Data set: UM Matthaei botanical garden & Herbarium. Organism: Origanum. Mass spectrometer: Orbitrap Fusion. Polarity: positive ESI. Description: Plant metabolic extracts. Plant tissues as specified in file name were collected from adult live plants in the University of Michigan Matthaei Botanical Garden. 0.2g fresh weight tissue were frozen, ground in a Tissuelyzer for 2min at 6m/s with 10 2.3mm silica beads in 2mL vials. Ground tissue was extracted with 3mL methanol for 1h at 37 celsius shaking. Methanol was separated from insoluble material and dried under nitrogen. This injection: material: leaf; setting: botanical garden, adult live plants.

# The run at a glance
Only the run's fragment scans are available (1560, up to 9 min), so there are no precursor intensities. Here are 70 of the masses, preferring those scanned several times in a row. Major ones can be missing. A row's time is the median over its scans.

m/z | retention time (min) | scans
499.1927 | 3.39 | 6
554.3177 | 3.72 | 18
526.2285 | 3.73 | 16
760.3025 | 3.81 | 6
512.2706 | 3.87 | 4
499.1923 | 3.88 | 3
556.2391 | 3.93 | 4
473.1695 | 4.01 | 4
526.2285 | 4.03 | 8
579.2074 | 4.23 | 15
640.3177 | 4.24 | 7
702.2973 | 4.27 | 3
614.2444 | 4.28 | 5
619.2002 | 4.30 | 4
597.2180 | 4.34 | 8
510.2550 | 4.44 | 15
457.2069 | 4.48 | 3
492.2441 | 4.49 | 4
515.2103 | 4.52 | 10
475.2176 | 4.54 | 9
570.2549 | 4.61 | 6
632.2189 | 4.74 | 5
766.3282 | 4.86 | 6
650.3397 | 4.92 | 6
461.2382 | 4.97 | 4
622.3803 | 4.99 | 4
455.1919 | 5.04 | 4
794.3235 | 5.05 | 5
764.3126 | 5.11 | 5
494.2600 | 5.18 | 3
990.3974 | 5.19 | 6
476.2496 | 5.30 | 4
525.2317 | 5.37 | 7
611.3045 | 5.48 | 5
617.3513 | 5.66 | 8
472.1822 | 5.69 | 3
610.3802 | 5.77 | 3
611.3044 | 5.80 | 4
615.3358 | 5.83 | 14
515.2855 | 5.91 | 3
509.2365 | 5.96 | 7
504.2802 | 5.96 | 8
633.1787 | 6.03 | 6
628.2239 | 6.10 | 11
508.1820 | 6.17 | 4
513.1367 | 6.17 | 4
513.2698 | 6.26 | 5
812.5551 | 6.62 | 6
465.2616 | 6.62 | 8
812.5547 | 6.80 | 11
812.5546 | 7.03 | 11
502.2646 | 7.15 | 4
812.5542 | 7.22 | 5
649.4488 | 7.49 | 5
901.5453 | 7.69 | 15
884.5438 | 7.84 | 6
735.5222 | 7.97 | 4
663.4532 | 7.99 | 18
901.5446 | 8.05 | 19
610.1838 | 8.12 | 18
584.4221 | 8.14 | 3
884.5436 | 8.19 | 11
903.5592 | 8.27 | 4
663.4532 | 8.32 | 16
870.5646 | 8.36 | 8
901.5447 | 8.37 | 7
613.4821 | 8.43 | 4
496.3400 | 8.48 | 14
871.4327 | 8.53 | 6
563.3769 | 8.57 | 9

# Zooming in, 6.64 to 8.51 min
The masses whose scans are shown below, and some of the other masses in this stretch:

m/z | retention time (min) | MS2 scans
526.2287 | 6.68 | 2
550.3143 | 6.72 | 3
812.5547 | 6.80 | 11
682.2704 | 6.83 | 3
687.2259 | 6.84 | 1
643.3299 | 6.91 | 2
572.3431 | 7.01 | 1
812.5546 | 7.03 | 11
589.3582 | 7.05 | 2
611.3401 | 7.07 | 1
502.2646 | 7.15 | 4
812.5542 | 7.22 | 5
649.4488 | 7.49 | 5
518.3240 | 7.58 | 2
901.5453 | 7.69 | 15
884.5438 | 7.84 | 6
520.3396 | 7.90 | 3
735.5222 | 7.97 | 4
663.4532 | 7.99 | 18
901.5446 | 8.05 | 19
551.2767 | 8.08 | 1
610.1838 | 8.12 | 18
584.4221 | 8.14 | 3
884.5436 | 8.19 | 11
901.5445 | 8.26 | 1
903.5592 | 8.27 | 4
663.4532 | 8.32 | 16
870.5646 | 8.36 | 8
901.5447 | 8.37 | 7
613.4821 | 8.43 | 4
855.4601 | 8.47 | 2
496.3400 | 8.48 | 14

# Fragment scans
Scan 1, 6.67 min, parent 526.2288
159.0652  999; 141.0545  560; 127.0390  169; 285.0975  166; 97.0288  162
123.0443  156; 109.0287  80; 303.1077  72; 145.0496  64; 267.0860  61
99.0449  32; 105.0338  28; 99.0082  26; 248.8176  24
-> Ion C25H36NO11+, likely [M+NH4]+ of C25H32O11; structure open. Estimated probability 0.95.
Fragment ions: m/z 97.0288 C5H5O2+ | m/z 109.0287 C6H5O2+ | m/z 123.0443 C7H7O2+ | m/z 141.0545 C7H9O3+ | m/z 145.0496 C6H9O4+ | m/z 159.0652 C7H11O4+ | m/z 267.0860 C13H15O6+ | m/z 285.0975 C13H17O7+ | m/z 303.1077 C13H19O8+

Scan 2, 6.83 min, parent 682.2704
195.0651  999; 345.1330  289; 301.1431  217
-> Tentative composition C32H44NO15+. Estimated probability 0.54.
Fragment ions: m/z 195.0651 C10H11O4+ | m/z 301.1431 C18H21O4+ | m/z 345.1330 C19H21O6+

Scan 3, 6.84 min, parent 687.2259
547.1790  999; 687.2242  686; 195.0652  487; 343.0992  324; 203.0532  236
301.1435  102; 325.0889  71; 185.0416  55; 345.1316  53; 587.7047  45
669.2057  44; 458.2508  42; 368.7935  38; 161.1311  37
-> Tentative composition C32H40NaO15+. Estimated probability 0.55.
Fragment ions: m/z 185.0416 C6H10NaO5+ | m/z 195.0652 C10H11O4+ | m/z 203.0532 C6H12NaO6+ | m/z 301.1435 C18H21O4+ | m/z 325.0889 C13H18NaO8+ | m/z 343.0992 C13H20NaO9+ | m/z 345.1316 C17H22NaO6+ | m/z 687.2242 precursor

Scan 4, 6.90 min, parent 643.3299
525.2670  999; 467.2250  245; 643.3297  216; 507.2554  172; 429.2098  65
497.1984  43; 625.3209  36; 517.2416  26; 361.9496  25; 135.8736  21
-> Formula candidates: C30H52NaO13+, score 0.18.

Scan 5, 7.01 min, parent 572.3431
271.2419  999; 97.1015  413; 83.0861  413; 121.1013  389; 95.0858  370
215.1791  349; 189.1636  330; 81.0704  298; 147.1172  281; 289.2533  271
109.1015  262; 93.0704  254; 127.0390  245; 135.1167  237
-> Ion C29H50NO10+, likely [M+NH4]+ of C29H46O10; structure open. Estimated probability 0.94. Class: Prenol lipids.
Fragment ions: m/z 81.0704 C6H9+ | m/z 83.0861 C6H11+ | m/z 93.0704 C7H9+ | m/z 95.0858 C7H11+ | m/z 97.1015 C7H13+ | m/z 109.1015 C8H13+ | m/z 121.1013 C9H13+ | m/z 135.1167 C10H15+ | m/z 147.1172 C11H15+ | m/z 189.1636 C14H21+ | m/z 215.1791 C16H23+ | m/z 271.2419 C20H31+ | m/z 289.2533 C20H33O+

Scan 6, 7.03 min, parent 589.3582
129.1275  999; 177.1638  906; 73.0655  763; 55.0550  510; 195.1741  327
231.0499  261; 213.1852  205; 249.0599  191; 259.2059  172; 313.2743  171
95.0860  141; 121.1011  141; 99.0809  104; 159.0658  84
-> Formula candidates: C30H53O11+, score 0.78. If right, neutral C30H52O11, [M+H]+. Under C30H53O11+: peaks explained: 313.2743 C19H37O3+, 259.2059 C18H27O+, 249.0599 C9H13O8+, 231.0499 C9H11O7+, 213.1852 C13H25O2+, 195.1741 C13H23O+, 177.1638 C13H21+, 159.0658 C7H11O4+, 129.1275 C8H17O+, 121.1011 C9H13+, 99.0809 C6H11O+, 95.0860 C7H11+, 73.0655 C4H9O+, 55.0550 C4H7+.

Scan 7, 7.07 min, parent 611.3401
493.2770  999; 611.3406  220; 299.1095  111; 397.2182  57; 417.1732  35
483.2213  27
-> No confident match or formula.

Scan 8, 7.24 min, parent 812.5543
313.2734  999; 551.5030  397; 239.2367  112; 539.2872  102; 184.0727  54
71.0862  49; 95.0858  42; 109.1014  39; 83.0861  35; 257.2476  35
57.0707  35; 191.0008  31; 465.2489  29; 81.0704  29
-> sulfoquinovosyldiacylglycerol; SQDG 16:0_16:0; C41H78O12S; [M+NH4]+.
Fragment ions: m/z 71.0862 C5H11+ | m/z 95.0858 C7H11+ | m/z 239.2367 C16H31O+ | m/z 313.2734 C19H37O3+ | m/z 539.2872 C25H47O10S+ | m/z 551.5030 C35H67O4+

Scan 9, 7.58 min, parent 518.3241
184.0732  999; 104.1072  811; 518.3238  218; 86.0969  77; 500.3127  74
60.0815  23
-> [M+H]+ of LPC 18:3, C26H48NO7P (rule-based lipid annotation).
Fragment ions: m/z 86.0969 C5H12N+ | m/z 104.1072 C5H14NO+ | m/z 184.0732 C5H15NO4P+ | m/z 500.3127 C26H47NO6P+ (loss of H2O) | m/z 518.3238 precursor

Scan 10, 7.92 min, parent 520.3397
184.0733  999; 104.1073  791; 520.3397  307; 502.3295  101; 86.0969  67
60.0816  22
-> Lipid: LPC 18:2 (C26H50NO7P, [M+H]+).
Fragment ions: m/z 86.0969 C5H12N+ | m/z 104.1073 C5H14NO+ | m/z 184.0733 C5H15NO4P+ | m/z 502.3295 C26H49NO6P+ (loss of H2O) | m/z 520.3397 precursor

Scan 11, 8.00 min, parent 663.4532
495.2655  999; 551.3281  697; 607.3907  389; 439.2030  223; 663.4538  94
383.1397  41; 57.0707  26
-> Putatively Tris(2,4-di-tert-butylphenyl)phosphate (C42H63O4P, [M+H]+): C(C)(C)(C)c1cc(C(C)(C)C)ccc1OP(=O)(Oc1ccc(C(C)(C)C)cc1C(C)(C)C)Oc1ccc(C(C)(C)C)cc1C(C)(C)C. Compound class: Organic acids and derivatives / Organic phosphoric acids and derivatives.
Fragment ions: m/z 383.1397 C22H24O4P+ | m/z 439.2030 C26H32O4P+ | m/z 495.2655 C30H40O4P+ | m/z 551.3281 C34H48O4P+ | m/z 607.3907 C38H56O4P+ (loss of C4H8) | m/z 663.4538 precursor

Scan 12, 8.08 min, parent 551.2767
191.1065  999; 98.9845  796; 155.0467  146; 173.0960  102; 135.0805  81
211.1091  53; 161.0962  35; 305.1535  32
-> Ion C29H44O8P+, likely [M+H]+ of C29H43O8P; structure open. Estimated probability 0.91.
Fragment ions: m/z 98.9845 H4O4P+ | m/z 135.0805 C9H11O+ | m/z 155.0467 C4H12O4P+ | m/z 173.0960 C12H13O+ | m/z 191.1065 C12H15O2+ | m/z 211.1091 C8H20O4P+
Structure candidates for C29H43O8P [M+H]+, most likely first: CCCCOP(=O)(OCCCC)OCC(O)COc1ccc(C(C)(C)c2ccc(OCC3CO3)cc2)cc1 (in silico), p=20% | other, p=80%

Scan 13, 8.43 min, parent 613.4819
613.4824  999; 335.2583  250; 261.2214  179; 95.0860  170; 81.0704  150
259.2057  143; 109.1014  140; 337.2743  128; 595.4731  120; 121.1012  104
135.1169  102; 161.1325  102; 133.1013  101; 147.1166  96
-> The ion is C39H65O5+. Estimated probability 1.00. Class: Glycerolipids.
Fragment ions: m/z 81.0704 C6H9+ | m/z 95.0860 C7H11+ | m/z 109.1014 C8H13+ | m/z 121.1012 C9H13+ | m/z 133.1013 C10H13+ | m/z 135.1169 C10H15+ | m/z 147.1166 C11H15+ | m/z 161.1325 C12H17+ | m/z 259.2057 C18H27O+ | m/z 261.2214 C18H29O+ | m/z 335.2583 C21H35O3+ | m/z 337.2743 C21H37O3+ | m/z 595.4731 C39H63O4+ (loss of H2O) | m/z 613.4824 precursor

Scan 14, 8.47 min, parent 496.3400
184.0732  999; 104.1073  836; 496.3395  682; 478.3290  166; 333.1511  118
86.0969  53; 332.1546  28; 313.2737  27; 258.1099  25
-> lysophosphatidylcholine; LPC 16:0; C24H50NO7P; [M+H]+.
Fragment ions: m/z 86.0969 C5H12N+ | m/z 104.1073 C5H14NO+ | m/z 184.0732 C5H15NO4P+ | m/z 478.3290 C24H49NO6P+ (loss of H2O) | m/z 496.3395 precursor

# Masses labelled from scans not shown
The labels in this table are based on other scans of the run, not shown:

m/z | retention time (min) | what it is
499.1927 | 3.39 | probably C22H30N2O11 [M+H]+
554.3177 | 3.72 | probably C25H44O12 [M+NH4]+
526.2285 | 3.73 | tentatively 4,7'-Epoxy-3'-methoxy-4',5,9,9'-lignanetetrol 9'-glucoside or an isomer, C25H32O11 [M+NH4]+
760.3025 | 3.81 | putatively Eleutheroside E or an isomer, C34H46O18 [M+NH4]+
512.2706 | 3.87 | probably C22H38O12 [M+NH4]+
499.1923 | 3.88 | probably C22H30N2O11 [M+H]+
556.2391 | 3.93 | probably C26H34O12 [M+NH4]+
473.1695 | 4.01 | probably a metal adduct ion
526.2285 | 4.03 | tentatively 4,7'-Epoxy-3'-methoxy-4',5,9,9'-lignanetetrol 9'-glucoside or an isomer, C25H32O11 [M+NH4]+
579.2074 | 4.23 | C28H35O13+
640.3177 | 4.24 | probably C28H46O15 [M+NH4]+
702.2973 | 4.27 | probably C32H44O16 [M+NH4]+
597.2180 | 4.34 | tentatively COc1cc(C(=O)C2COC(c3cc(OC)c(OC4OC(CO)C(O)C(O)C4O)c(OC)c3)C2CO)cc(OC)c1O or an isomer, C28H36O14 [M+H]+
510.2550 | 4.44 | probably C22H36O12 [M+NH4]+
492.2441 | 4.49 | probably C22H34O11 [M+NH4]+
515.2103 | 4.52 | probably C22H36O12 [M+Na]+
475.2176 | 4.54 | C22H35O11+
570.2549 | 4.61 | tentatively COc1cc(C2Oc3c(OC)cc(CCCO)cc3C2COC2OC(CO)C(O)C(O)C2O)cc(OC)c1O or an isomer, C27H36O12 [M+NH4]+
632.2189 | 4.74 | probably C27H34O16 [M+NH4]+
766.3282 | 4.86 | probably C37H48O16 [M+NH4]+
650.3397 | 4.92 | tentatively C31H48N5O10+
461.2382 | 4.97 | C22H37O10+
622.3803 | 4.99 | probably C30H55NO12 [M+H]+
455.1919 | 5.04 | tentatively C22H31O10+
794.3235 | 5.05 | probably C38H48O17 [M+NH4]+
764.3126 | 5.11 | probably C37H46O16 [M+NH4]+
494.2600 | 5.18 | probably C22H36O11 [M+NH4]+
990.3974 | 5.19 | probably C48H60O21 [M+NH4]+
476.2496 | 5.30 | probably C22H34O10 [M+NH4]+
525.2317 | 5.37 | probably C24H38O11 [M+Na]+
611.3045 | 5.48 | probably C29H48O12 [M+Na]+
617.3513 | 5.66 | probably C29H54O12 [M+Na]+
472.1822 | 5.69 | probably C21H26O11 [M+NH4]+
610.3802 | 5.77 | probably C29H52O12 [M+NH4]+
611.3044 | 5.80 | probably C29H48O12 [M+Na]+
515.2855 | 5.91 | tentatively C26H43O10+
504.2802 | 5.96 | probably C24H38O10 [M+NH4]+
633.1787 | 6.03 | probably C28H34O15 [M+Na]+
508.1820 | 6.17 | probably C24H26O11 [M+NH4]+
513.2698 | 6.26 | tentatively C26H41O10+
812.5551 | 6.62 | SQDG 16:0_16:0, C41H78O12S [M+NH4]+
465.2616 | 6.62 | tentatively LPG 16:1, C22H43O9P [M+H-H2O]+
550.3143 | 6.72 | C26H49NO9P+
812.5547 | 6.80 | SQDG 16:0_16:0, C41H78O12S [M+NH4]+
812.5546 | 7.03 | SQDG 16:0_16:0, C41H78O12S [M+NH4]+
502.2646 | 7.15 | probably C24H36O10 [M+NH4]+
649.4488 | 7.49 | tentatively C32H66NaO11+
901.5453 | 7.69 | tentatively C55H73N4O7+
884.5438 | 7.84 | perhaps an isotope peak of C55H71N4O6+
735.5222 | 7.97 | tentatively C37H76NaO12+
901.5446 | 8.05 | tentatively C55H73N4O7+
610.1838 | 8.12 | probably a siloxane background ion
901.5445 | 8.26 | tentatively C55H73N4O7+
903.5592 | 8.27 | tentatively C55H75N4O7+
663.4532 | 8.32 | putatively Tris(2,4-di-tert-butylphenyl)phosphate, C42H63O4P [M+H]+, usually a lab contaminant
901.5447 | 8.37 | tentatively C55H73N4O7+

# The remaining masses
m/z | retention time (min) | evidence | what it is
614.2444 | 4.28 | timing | probably [M+NH4]+ of the molecule that gives 597.2180 (C28H36O14)
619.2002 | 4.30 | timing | probably [M+Na]+ of the molecule that gives 597.2180 (C28H36O14)
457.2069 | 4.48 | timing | probably [M+H-2H2O]+ of the molecule that gives 510.2550 (C22H36O12)
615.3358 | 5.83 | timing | probably [M+Na]+ of the molecule that gives 610.3802 (C29H52O12)
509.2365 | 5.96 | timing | probably [M+Na]+ of the molecule that gives 504.2802 (C24H38O10)
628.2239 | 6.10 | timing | probably [M+NH4]+ of the molecule that gives 633.1787 (C28H34O15)
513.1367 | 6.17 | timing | probably [M+Na]+ of the molecule that gives 508.1820 (C24H26O11)
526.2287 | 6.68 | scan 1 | probably C25H32O11 [M+NH4]+
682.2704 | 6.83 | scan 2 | tentatively C32H44NO15+
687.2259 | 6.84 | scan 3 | tentatively C32H40NaO15+
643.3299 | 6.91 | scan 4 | unknown
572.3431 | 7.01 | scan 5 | probably C29H46O10 [M+NH4]+
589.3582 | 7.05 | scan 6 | unknown
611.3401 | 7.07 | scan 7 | unknown
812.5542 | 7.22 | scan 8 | SQDG 16:0_16:0, C41H78O12S [M+NH4]+
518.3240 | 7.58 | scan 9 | LPC 18:3, C26H48NO7P [M+H]+
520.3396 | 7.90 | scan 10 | LPC 18:2, C26H50NO7P [M+H]+
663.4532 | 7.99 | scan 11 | putatively Tris(2,4-di-tert-butylphenyl)phosphate, C42H63O4P [M+H]+, usually a lab contaminant
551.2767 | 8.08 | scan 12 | probably C29H43O8P [M+H]+
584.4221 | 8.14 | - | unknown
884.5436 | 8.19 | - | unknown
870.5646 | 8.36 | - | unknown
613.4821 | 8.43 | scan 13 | C39H65O5+
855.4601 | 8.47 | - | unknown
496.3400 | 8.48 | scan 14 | LPC 16:0, C24H50NO7P [M+H]+
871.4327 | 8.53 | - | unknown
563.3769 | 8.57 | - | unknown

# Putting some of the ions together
- At 4.34 min, 3 masses probably come from one molecule, tentatively COc1cc(C(=O)C2COC(c3cc(OC)c(OC4OC(CO)C(O)C(O)C4O)c(OC)c3)C2CO)cc(OC)c1O or an isomer (C28H36O14): 597.2180 [M+H]+, 619.2002 [M+Na]+ and 614.2444 [M+NH4]+.
- At 4.44 min, 2 masses probably come from one molecule, C22H36O12: 510.2550 [M+NH4]+ and 457.2069 [M+H-2H2O]+.
- At 5.77 min, 2 masses probably come from one molecule, C29H52O12: 610.3802 [M+NH4]+ and 615.3358 [M+Na]+.
- At 5.96 min, 2 masses probably come from one molecule, C24H38O10: 504.2802 [M+NH4]+ and 509.2365 [M+Na]+.
- At 6.03 min, 2 masses probably come from one molecule, C28H34O15: 633.1787 [M+Na]+ and 628.2239 [M+NH4]+.
- At 6.17 min, 2 masses probably come from one molecule, C24H26O11: 508.1820 [M+NH4]+ and 513.1367 [M+Na]+.